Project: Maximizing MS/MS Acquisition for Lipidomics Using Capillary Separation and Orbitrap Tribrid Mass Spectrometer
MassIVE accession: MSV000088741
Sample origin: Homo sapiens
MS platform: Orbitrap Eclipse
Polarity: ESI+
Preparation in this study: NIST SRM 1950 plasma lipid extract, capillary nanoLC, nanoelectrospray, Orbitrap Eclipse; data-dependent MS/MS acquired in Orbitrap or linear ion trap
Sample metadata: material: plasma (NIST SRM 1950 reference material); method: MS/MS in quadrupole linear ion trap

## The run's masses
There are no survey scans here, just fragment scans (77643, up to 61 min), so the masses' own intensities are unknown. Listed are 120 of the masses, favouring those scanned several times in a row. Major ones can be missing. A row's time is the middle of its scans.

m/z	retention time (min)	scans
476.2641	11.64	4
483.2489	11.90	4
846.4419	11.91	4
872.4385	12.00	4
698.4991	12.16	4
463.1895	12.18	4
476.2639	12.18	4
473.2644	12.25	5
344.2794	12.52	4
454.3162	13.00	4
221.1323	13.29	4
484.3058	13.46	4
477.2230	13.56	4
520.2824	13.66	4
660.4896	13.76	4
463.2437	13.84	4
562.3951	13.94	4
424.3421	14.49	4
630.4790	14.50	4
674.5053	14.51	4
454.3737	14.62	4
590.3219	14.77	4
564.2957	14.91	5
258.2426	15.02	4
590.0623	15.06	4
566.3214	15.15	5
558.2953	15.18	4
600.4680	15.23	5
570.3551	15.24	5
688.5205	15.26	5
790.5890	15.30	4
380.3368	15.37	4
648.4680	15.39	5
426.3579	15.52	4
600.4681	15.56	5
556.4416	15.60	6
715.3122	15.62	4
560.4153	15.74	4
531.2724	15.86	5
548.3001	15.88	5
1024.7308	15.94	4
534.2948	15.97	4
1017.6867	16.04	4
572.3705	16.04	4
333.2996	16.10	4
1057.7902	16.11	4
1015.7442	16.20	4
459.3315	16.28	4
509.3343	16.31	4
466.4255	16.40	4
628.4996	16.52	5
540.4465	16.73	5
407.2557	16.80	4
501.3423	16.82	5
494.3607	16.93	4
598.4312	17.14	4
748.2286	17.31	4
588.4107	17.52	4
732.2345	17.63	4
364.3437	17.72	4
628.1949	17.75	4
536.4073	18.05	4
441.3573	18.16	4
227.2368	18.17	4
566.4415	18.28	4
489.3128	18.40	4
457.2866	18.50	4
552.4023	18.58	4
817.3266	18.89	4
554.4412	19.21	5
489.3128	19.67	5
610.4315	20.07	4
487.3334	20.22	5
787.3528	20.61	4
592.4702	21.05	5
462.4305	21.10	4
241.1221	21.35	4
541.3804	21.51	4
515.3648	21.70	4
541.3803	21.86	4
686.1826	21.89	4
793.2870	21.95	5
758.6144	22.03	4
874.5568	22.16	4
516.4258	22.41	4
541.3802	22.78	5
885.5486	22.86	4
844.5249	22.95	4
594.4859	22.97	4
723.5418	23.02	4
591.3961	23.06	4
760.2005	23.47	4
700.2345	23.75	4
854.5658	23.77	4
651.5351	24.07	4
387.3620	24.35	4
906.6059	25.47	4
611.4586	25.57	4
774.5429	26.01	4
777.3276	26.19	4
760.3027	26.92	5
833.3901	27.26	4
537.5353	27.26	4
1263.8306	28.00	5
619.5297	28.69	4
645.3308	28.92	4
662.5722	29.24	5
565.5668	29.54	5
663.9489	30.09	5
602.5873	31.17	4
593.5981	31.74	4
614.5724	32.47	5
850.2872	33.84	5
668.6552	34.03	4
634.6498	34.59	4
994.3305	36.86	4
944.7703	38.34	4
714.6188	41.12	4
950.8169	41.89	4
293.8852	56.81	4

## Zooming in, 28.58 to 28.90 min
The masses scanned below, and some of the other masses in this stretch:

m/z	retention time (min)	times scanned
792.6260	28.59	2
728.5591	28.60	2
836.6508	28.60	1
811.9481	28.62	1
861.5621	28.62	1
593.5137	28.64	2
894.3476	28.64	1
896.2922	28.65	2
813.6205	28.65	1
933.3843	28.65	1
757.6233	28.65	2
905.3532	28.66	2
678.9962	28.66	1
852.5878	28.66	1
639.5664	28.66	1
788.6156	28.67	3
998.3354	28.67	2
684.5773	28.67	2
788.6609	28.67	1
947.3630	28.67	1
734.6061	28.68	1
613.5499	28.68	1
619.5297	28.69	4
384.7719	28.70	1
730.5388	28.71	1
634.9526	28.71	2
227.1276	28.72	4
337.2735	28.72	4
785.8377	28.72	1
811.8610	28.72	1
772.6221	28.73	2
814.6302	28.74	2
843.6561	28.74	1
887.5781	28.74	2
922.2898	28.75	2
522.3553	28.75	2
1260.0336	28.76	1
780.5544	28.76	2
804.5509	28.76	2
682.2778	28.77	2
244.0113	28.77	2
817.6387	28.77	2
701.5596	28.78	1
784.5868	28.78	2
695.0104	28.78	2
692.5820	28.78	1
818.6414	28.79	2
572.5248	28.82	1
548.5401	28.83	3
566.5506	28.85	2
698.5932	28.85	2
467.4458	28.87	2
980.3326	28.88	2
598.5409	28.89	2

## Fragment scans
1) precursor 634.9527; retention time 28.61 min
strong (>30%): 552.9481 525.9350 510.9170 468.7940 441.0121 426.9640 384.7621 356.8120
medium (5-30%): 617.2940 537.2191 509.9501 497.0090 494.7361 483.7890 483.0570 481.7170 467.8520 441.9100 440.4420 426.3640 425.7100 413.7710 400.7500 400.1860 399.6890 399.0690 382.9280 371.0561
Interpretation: Reads as inorganic or metal-containing ion. (p = 0.65)

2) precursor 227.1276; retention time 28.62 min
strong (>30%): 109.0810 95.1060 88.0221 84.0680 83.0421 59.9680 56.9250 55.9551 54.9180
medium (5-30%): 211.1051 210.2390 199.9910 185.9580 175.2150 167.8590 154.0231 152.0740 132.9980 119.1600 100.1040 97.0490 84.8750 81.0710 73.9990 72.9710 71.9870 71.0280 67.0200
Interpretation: Ion formula C12H19O4+; adduct and structure open. A better scan would help confirm this. Much of the strong signal is not assigned to this ion.

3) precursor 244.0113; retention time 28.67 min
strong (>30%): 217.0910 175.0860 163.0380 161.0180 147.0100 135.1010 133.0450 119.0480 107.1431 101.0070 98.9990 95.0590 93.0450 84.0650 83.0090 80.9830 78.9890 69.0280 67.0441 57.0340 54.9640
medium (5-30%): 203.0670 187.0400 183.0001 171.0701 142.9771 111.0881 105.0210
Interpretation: Formula: undetermined. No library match.

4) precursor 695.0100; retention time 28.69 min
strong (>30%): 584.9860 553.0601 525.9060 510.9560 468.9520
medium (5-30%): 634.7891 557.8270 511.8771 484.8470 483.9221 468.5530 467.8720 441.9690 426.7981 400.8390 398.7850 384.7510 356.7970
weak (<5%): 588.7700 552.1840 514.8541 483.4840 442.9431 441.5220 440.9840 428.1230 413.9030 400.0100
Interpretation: Reads as inorganic or metal-containing ion. (p = 0.65)

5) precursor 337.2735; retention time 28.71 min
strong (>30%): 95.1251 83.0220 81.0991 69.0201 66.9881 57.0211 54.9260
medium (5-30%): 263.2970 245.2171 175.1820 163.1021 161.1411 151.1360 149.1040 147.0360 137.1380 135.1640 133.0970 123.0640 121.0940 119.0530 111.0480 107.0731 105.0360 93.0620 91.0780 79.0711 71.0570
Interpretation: Tentative composition C21H37O3+. A better scan would help confirm this. Much of the strong signal is not assigned to this ion.

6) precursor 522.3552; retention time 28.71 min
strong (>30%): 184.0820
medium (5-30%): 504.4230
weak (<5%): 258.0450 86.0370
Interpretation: Ion formula C26H53NO7P+; adduct and structure open. A better scan would help confirm this.

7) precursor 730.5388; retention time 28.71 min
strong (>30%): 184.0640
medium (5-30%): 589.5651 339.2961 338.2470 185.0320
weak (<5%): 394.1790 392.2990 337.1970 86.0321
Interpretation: Tentative composition C40H77NO8P+. A better scan would help confirm this. (p = 0.78).
Fragment ions:
  m/z 338.2470 C23H32NO+

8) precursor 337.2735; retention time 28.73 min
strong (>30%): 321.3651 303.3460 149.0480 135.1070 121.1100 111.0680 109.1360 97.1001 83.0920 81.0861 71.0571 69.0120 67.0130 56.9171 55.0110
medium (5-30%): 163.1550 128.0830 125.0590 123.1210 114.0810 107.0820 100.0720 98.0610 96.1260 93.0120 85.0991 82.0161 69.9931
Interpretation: Tentative composition C21H37O3+. Much of the strong signal is not assigned to this ion.

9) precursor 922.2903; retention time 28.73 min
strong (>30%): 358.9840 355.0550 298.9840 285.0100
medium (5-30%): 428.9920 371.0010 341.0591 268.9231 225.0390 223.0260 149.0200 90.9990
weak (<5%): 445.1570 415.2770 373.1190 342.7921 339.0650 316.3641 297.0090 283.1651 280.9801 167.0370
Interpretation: Reads as siloxane background ion. A better scan would help confirm this. (p = 0.93)

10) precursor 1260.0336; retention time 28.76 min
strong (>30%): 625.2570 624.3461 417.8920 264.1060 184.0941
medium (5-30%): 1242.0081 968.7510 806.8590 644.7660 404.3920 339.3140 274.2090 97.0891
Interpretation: Tentative composition C78H140NaO10+. Another ion of the same compound would help confirm this. Much of the strong signal is not assigned to this ion.

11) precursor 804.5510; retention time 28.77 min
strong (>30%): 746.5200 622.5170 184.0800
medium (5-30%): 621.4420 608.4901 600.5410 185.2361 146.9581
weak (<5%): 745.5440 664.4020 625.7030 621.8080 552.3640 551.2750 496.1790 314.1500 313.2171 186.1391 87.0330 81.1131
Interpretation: Tentative composition C46H79NO8P+. A better scan would help confirm this. (p = 0.52).
Fragment ions:
  m/z 746.5200 C44H75O7P+•

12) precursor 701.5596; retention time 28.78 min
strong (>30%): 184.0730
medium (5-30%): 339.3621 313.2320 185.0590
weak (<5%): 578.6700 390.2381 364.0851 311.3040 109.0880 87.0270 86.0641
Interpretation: sphingomyelin; SM 34:2;O2; C39H77N2O6P; [M+H]+.
Fragment ions:
  m/z 184.0730 C5H15NO4P+
  m/z 185.0590 C12H9O2+
  m/z 339.3621 C23H47O+

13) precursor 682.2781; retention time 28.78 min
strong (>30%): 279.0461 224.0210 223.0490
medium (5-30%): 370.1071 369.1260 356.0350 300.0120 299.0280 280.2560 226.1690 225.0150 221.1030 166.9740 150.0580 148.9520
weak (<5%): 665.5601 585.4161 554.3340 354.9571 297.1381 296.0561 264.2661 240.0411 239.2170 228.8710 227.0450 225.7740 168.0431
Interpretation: Reads as siloxane background ion. A better scan would help confirm this. (p = 0.93)

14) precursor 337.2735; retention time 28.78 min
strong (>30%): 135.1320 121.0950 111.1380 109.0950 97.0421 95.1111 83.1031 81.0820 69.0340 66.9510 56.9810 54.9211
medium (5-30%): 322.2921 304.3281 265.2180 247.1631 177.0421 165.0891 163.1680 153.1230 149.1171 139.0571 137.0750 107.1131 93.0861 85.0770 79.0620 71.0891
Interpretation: Tentative composition C21H37O3+. Much of the strong signal is not assigned to this ion.

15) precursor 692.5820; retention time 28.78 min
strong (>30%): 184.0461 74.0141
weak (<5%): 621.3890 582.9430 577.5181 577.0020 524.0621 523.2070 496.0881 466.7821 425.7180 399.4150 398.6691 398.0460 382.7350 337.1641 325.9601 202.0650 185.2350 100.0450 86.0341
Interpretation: Tentative composition C42H78NO6+. (p = 0.57)

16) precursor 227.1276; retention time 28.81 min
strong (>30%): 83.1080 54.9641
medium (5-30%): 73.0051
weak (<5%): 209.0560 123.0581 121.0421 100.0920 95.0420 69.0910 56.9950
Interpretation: Ion formula C12H19O4+; adduct and structure open. A better scan would help confirm this. Much of the strong signal is not assigned to this ion.

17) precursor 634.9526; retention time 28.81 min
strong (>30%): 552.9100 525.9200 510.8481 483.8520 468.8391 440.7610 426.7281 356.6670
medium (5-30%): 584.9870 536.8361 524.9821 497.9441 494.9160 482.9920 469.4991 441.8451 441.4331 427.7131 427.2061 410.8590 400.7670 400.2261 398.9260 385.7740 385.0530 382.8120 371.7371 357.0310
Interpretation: Reads as inorganic or metal-containing ion. (p = 0.65)

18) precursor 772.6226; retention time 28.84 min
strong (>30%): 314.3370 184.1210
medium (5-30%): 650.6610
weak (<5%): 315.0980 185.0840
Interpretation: Tentative composition C44H87NO7P+. Much of the strong signal is not assigned to this ion.

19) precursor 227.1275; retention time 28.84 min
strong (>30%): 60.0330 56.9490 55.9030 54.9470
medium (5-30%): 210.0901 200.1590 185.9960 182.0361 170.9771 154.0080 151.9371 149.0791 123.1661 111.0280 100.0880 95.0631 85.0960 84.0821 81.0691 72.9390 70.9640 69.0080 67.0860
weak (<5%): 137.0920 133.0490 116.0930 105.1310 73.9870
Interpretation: Neutral losses: C6H10O4 to 81.0691. Formula: undetermined. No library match.

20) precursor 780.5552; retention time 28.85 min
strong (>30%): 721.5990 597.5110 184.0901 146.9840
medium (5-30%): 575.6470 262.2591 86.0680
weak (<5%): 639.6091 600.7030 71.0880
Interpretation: Ion formula C44H79NO8P+; adduct and structure open. A better scan would help confirm this.

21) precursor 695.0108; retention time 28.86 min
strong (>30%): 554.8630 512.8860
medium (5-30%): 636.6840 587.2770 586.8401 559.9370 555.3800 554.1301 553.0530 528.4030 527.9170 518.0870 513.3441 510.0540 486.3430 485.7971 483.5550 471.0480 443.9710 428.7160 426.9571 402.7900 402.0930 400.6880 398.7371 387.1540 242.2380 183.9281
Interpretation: Reads as inorganic or metal-containing ion. (p = 0.65)

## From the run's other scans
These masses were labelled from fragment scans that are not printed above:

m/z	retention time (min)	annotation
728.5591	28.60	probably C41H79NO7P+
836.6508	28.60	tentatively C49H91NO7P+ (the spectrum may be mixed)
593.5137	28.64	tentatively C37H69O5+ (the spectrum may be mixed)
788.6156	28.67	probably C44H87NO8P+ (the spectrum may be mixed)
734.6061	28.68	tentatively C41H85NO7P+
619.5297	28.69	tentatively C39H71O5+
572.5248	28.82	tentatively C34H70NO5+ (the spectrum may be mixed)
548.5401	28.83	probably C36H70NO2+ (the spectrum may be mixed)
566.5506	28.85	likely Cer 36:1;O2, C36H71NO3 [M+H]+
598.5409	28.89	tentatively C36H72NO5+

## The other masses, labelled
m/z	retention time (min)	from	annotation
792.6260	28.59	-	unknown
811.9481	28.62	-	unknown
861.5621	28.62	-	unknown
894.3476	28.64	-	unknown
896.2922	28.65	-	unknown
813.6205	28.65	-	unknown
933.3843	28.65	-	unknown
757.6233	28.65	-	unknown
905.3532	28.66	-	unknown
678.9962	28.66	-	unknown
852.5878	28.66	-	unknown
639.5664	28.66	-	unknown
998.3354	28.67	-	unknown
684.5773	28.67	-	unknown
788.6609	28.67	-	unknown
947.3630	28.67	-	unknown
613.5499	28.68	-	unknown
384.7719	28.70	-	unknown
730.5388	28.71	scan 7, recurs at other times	tentatively C40H77NO8P+ (perhaps background, or a peak's tail)
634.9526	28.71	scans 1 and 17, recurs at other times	probably an inorganic or metal-containing ion (perhaps background, or a peak's tail)
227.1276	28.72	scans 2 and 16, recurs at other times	probably C12H19O4+ (the spectrum may be mixed) (perhaps background, or a peak's tail)
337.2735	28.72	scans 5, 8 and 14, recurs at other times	tentatively C21H37O3+ (the spectrum may be mixed) (perhaps background, or a peak's tail)
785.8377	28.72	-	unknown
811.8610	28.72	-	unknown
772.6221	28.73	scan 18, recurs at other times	tentatively C44H87NO7P+ (the spectrum may be mixed) (perhaps background, or a peak's tail)
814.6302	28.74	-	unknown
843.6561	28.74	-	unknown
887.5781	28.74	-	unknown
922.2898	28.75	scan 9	probably a siloxane background ion
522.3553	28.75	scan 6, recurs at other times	probably C26H53NO7P+ (perhaps background, or a peak's tail)
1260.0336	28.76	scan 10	tentatively C78H140NaO10+ (the spectrum may be mixed)
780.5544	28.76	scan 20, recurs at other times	probably C44H79NO8P+ (perhaps background, or a peak's tail)
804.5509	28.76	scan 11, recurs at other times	tentatively C46H79NO8P+ (perhaps background, or a peak's tail)
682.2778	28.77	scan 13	probably a siloxane background ion
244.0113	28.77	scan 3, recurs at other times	unknown (perhaps background, or a peak's tail)
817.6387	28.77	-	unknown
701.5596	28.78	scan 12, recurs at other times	SM 34:2;O2, C39H77N2O6P [M+H]+ (perhaps background, or a peak's tail)
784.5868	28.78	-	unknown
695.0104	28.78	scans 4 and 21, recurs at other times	probably an inorganic or metal-containing ion (perhaps background, or a peak's tail)
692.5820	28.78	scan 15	tentatively C42H78NO6+
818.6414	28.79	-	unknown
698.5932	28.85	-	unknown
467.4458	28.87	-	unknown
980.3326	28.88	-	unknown